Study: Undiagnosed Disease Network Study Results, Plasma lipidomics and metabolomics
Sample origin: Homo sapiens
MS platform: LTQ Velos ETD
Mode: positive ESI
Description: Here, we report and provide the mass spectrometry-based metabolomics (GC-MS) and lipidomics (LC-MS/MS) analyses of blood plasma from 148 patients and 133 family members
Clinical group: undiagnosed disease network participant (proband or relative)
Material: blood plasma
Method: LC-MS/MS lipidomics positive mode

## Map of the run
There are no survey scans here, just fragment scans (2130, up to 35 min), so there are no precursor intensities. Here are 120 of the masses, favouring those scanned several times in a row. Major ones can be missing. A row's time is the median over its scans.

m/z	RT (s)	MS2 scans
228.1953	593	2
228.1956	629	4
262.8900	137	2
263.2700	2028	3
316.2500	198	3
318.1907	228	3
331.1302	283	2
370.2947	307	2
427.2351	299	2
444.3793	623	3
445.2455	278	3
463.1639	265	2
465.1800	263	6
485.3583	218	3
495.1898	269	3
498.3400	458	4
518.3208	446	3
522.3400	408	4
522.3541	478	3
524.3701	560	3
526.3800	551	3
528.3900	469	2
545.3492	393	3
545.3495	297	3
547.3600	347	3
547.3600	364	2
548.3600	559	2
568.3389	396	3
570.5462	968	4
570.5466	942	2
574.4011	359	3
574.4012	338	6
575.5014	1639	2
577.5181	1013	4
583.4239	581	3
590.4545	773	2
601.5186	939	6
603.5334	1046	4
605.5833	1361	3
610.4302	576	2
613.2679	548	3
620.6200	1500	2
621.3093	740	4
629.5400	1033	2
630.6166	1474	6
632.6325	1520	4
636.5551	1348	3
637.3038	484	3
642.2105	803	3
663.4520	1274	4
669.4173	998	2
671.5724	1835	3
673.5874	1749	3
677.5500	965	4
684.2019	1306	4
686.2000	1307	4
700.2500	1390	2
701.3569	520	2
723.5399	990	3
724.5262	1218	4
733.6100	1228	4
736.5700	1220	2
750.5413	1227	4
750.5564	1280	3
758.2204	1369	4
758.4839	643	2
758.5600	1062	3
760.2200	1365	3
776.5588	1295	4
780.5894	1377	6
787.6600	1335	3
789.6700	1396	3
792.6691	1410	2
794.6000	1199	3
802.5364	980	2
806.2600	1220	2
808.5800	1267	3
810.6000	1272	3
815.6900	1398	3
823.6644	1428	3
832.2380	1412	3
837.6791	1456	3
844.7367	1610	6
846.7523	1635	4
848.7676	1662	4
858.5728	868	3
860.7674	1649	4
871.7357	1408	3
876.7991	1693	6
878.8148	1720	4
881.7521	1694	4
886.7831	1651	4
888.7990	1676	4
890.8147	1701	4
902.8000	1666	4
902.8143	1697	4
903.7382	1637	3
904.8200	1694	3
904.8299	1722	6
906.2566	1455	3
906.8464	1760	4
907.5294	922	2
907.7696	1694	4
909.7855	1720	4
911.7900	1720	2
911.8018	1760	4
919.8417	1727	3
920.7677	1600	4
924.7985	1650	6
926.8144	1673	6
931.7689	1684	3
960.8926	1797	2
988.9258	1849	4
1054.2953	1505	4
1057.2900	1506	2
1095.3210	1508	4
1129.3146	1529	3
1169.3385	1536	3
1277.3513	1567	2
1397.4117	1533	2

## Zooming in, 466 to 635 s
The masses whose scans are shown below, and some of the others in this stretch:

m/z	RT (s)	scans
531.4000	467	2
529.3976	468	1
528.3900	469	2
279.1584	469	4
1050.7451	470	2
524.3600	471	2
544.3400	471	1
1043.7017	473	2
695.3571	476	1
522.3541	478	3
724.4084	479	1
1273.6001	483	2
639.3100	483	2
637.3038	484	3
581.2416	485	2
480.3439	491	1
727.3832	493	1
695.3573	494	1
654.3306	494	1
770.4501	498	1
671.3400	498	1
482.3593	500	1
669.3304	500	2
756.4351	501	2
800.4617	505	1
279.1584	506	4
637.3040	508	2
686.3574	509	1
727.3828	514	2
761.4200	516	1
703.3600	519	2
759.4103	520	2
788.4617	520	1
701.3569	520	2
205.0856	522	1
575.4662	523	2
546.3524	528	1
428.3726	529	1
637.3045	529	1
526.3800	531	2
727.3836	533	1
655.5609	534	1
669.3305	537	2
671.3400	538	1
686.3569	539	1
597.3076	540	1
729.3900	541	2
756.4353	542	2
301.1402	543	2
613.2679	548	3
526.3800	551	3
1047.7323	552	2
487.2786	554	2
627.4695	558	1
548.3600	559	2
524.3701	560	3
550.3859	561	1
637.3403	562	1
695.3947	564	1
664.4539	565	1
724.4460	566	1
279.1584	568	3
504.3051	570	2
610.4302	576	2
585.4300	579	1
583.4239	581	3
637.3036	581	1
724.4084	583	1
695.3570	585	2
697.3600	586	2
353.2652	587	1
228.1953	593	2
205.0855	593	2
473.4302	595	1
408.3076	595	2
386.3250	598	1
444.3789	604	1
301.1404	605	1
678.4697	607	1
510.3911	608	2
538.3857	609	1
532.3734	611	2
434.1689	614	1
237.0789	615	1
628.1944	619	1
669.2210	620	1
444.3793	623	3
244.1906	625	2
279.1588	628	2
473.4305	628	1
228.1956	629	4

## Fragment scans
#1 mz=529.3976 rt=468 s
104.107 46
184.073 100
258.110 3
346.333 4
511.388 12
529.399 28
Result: Neutral losses: H2O to 511.388. Formula candidates: C32H53N2O4+, score 0.63; C25H58N2O7P+, score 0.33. Top candidate: [M+H]+ of C32H52N2O4. If C32H53N2O4+: fragment formulas: 511.388 C32H51N2O3+, 104.107 C5H14NO+.

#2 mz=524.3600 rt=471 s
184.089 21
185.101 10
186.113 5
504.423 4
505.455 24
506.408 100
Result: Best ion formula, uncertain: C26H53NO7P+. The selected precursor is its M+2 isotope peak.

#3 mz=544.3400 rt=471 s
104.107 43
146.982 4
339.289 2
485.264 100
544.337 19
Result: Best ion formula, uncertain: C28H51NO7P+.

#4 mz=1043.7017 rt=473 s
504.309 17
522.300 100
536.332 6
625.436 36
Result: Best ion formula, uncertain: C52H105N2O14P2+. This scan alone may not settle the call. Some main peaks are unassigned, so the spectrum may be mixed.

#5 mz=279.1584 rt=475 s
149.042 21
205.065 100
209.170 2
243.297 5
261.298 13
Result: The ion is C16H23O4+. This scan alone may not settle the call. Some main peaks are unassigned, so the spectrum may be mixed.

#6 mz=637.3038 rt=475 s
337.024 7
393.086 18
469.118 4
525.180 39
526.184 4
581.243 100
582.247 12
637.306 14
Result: Best ion formula, uncertain: C33H51O8P2+. Confidence 0.58.
Peak assignments:
  637.306: C33H51O8P2+ (precursor)
  581.243: C29H43O8P2+ (loss of C4H8)
  525.180: C25H35O8P2+
  469.118: C21H27O8P2+
  393.086: C15H23O8P2+
  337.024: C11H15O8P2+
Chance of each structure for C33H50O8P2 [M+H]+:
  CC(C)(C)c1ccc(OP2(=O)OCC3(CO2)COP(=O)(Oc2ccc(C(C)(C)C)cc2C(C)(C)C)OC3)c(C(C)(C)C)c1 0.47
  not listed 0.53

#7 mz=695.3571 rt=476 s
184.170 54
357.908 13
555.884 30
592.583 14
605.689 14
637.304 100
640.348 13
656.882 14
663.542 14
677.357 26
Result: Best ion formula, uncertain: C35H57N2O8P2+. This ion alone may not settle the call.

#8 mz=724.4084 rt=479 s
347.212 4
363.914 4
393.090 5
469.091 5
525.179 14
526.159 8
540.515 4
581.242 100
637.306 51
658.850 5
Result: Formula candidates: C47H54N3O4+, score 0.10.

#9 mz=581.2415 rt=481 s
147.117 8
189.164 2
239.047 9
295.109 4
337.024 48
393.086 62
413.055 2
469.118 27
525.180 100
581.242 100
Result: Neutral losses: C4H8 to 525.180. Fragments with one fitting formula: 147.117 C11H15+. Formula candidates: C29H43O8P2+, score 0.22.

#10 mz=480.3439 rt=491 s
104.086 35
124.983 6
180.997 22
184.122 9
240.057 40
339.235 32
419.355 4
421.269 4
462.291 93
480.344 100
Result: Best ion formula, uncertain: C24H51NO6P+. This scan alone may not settle the call. Some main peaks are unassigned, so the spectrum may be mixed.

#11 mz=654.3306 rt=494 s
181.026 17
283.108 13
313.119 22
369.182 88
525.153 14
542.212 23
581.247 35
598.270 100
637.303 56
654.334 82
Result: Best ion formula, uncertain: C33H54NO8P2+. This scan alone may not settle the call. Confidence 0.77.
Peak assignments:
  654.334: C33H54NO8P2+ (precursor)
  637.303: C33H51O8P2+ (loss of NH3)
  598.270: C29H46NO8P2+ (loss of C4H8)
  369.182: C19H30O5P+
  313.119: C15H22O5P+
  283.108: C14H20O4P+
  181.026: C5H10O5P+

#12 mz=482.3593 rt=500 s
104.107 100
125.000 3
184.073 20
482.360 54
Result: Likely the lipid LPC O-16:0 (C24H52NO6P, [M+H]+). Confidence 0.84.
Peak assignments:
  482.360: C24H53NO6P+ (precursor)
  184.073: C5H15NO4P+
  104.107: C5H14NO+

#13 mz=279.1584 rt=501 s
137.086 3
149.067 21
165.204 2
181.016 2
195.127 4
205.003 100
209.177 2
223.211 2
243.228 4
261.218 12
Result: The ion is C16H23O4+. This scan alone may not settle the call. Some main peaks are unassigned, so the spectrum may be mixed.

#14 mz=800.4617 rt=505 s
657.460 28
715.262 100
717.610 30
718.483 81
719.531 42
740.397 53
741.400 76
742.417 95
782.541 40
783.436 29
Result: Neutral losses: NH3 to 783.436.

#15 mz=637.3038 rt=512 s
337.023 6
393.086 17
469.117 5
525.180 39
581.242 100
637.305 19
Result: Neutral losses: C4H8 to 581.242. Formula candidates: C27H50NaO15+, score 0.43.

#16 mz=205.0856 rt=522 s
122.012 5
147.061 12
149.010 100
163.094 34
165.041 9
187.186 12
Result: Best ion formula, uncertain: C12H13O3+. This scan alone may not settle the call. Some main peaks are unassigned, so the spectrum may be mixed.

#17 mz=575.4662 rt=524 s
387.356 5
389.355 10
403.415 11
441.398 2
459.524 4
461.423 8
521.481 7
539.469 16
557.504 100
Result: The ion is C36H63O5+. This scan alone may not settle the call. Some main peaks are unassigned, so the spectrum may be mixed.

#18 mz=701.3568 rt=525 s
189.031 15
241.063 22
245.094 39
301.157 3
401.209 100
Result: Best ion formula, uncertain: C35H59O10P2+. Confidence 0.75.
Peak assignments:
  401.209: C20H34O6P+
  245.094: C11H18O4P+
  241.063: C11H14O4P+
  189.031: C7H10O4P+

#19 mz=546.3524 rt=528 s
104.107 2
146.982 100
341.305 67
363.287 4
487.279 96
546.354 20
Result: Likely the lipid LPC 18:0 (C26H54NO7P, [M+Na]+). Confidence 0.74.
Peak assignments:
  546.354: C26H54NNaO7P+ (precursor)
  487.279: C23H45NaO7P+ (loss of C3H9N)
  341.305: C21H41O3+
  146.982: C2H5NaO4P+

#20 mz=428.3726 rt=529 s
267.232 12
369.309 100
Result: Best ion formula, uncertain: C25H50NO4+. This scan alone may not settle the call. Some main peaks are unassigned, so the spectrum may be mixed.

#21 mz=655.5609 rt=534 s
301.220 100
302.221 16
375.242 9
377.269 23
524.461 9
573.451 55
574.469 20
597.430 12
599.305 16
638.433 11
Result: Best ion formula, uncertain: C38H75N2O6+. This scan alone may not settle the call.

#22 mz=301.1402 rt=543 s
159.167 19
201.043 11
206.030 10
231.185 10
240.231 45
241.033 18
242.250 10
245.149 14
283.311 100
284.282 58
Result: Best ion formula, uncertain: C16H22NaO4+. This scan alone may not settle the call. Some main peaks are unassigned, so the spectrum may be mixed.

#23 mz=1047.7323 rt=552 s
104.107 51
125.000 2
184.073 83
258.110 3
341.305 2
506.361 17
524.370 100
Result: The ion is C52H109N2O14P2+. Confidence 0.99. Likely class: Glycerophospholipids.
Peak assignments:
  184.073: C5H15NO4P+
  104.107: C5H14NO+

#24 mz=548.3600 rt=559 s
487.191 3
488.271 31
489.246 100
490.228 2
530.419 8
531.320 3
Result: Best ion formula, uncertain: C26H54NNaO7P+. The selected precursor is its M+2 isotope peak.

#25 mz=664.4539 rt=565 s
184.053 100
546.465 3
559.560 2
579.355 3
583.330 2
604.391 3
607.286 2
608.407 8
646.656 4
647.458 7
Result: Best ion formula, uncertain: C34H67NO9P+. This scan alone may not settle the call.

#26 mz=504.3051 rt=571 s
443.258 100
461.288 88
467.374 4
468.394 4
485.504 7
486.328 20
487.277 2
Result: The ion is C23H48NNaO7P+. This scan alone may not settle the call. Some main peaks are unassigned, so the spectrum may be mixed.

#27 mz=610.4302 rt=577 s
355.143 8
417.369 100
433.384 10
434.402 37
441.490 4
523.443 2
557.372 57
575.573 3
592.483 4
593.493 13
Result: Best ion formula, uncertain: C34H60NO8+.

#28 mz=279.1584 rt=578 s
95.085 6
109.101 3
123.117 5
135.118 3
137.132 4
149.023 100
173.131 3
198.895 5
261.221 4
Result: [M+H]+ of C16H22O4; a weak lead is Dibutyl phthalate, CCCCOC(=O)c1ccccc1C(=O)OCCCC or something close to it. Confidence 0.51. Likely class: Benzene and substituted derivatives.
Peak assignments:
  149.023: C8H5O3+
  137.132: C10H17+
  123.117: C9H15+
  95.085: C7H11+

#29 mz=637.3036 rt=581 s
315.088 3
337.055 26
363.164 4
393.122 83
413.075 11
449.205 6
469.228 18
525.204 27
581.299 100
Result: Best ion formula, uncertain: C33H51O8P2+. This scan alone may not settle the call.

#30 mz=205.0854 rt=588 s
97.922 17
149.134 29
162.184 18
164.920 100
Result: Best ion formula, uncertain: C12H13O3+.

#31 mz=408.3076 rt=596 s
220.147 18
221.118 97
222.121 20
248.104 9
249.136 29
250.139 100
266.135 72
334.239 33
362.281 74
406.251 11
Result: Best ion formula, uncertain: C24H42NO4+. This scan alone may not settle the call. Confidence 0.72.
Peak assignments:
  362.281: C23H38O3+•
  334.239: C20H32NO3+ (loss of C4H10O)
  249.136: C14H19NO3+•
  221.118: C13H17O3+

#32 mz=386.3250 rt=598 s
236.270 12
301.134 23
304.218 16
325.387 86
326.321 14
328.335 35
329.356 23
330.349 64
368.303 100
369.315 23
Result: Best ion formula, uncertain: C22H44NO4+. Some main peaks are unassigned, so the spectrum may be mixed.

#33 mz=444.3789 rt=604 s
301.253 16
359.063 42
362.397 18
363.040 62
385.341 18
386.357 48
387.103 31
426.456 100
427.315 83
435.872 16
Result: Reads as siloxane background ion. This scan alone may not settle the call. Confidence 0.93.

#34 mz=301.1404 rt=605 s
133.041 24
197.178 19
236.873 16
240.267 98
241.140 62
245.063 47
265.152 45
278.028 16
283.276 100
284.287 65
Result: Best ion formula, uncertain: C16H22NaO4+. This scan alone may not settle the call. Some main peaks are unassigned, so the spectrum may be mixed.

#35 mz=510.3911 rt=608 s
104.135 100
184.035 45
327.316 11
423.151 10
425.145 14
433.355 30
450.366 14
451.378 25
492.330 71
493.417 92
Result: Best ion formula, uncertain: C26H57NO6P+. Some main peaks are unassigned, so the spectrum may be mixed.

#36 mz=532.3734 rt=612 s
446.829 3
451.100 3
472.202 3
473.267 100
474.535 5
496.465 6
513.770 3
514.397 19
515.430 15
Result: The ion is C26H56NNaO6P+. This scan alone may not settle the call. Some main peaks are unassigned, so the spectrum may be mixed.

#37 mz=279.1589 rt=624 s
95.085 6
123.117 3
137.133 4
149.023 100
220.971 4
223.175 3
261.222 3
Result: [M+H]+ of C16H22O4; a weak lead is Dibutyl phthalate, CCCCOC(=O)c1ccccc1C(=O)OCCCC or something close to it. Confidence 0.51. Likely class: Benzene and substituted derivatives.
Peak assignments:
  149.023: C8H5O3+
  95.085: C7H11+

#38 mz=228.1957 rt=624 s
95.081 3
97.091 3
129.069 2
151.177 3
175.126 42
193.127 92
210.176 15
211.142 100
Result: Best ion formula, uncertain: C13H26NO2+. This scan alone may not settle the call. Some main peaks are unassigned, so the spectrum may be mixed.

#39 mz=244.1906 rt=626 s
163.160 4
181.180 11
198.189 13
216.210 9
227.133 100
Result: Best ion formula, uncertain: C13H26NO3+. Some main peaks are unassigned, so the spectrum may be mixed.

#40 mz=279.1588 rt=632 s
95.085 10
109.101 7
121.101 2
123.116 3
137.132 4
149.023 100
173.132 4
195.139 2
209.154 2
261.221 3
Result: [M+H]+ of C16H22O4; a weak lead is Dibutyl phthalate, CCCCOC(=O)c1ccccc1C(=O)OCCCC or something close to it. Confidence 0.51. Likely class: Benzene and substituted derivatives.
Peak assignments:
  149.023: C8H5O3+
  137.132: C10H17+
  109.101: C8H13+
  95.085: C7H11+

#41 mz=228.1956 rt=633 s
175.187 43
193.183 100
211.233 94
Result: Best ion formula, uncertain: C13H26NO2+. Some main peaks are unassigned, so the spectrum may be mixed.

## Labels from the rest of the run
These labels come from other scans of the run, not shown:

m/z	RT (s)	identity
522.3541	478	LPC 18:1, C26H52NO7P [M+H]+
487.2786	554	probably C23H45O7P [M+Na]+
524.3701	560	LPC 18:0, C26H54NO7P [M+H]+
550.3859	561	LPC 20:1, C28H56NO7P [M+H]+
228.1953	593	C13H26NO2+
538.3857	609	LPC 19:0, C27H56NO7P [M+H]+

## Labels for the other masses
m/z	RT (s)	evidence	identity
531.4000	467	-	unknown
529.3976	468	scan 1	unknown
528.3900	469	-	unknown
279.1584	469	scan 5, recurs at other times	probably C16H23O4+ (the spectrum may be mixed) (perhaps background, or a peak's tail)
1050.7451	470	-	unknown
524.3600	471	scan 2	perhaps an isotope peak of C26H53NO7P+
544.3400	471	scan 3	tentatively C28H51NO7P+
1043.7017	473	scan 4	tentatively C52H105N2O14P2+ (the spectrum may be mixed)
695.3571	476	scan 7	tentatively C35H57N2O8P2+
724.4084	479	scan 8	unknown
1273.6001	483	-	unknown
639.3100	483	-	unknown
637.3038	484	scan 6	tentatively C33H51O8P2+
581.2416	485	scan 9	unknown
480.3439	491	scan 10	tentatively C24H51NO6P+ (the spectrum may be mixed)
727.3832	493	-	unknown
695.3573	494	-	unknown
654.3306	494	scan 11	tentatively C33H54NO8P2+
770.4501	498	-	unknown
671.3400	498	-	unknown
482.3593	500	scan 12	likely LPC O-16:0, C24H52NO6P [M+H]+
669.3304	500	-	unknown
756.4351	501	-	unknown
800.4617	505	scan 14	unknown
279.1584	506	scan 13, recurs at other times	probably C16H23O4+ (the spectrum may be mixed) (perhaps background, or a peak's tail)
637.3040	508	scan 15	unknown
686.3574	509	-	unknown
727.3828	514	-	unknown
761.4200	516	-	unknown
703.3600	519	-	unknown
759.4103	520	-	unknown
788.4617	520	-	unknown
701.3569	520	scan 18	tentatively C35H59O10P2+
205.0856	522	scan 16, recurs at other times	tentatively C12H13O3+ (the spectrum may be mixed) (perhaps background, or a peak's tail)
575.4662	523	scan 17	probably C36H63O5+ (the spectrum may be mixed)
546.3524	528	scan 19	likely LPC 18:0, C26H54NO7P [M+Na]+
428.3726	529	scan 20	tentatively C25H50NO4+ (the spectrum may be mixed)
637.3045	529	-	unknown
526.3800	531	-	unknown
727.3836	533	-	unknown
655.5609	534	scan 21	tentatively C38H75N2O6+
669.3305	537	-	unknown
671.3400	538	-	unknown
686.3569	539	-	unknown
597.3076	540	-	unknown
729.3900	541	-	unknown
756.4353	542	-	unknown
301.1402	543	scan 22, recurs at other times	tentatively C16H22NaO4+ (the spectrum may be mixed) (perhaps background, or a peak's tail)
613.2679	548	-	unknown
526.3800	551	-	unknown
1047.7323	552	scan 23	C52H109N2O14P2+
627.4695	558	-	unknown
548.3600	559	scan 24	perhaps an isotope peak of C26H54NNaO7P+
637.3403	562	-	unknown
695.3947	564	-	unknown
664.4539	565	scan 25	tentatively C34H67NO9P+
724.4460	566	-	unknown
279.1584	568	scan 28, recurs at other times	tentatively Dibutyl phthalate or an isomer, C16H22O4 [M+H]+, usually a lab contaminant (perhaps background, or a peak's tail)
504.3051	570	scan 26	probably C23H48NNaO7P+ (the spectrum may be mixed)
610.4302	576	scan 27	tentatively C34H60NO8+
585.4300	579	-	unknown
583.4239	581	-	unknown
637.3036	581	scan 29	tentatively C33H51O8P2+
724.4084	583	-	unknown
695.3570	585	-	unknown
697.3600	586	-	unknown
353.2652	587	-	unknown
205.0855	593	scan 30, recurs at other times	tentatively C12H13O3+ (perhaps background, or a peak's tail)
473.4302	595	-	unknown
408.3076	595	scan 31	tentatively C24H42NO4+
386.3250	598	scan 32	tentatively C22H44NO4+ (the spectrum may be mixed)
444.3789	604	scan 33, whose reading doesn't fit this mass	unknown
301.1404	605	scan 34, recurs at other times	tentatively C16H22NaO4+ (the spectrum may be mixed) (perhaps background, or a peak's tail)
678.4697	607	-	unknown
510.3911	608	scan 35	tentatively C26H57NO6P+ (the spectrum may be mixed)
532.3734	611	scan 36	probably C26H56NNaO6P+ (the spectrum may be mixed)
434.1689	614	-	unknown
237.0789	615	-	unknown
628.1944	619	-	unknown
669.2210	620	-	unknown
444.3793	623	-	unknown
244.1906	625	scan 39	tentatively C13H26NO3+ (the spectrum may be mixed)
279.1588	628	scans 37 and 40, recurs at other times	tentatively Dibutyl phthalate or an isomer, C16H22O4 [M+H]+, usually a lab contaminant (perhaps background, or a peak's tail)
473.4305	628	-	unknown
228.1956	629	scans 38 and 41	tentatively C13H26NO2+ (the spectrum may be mixed)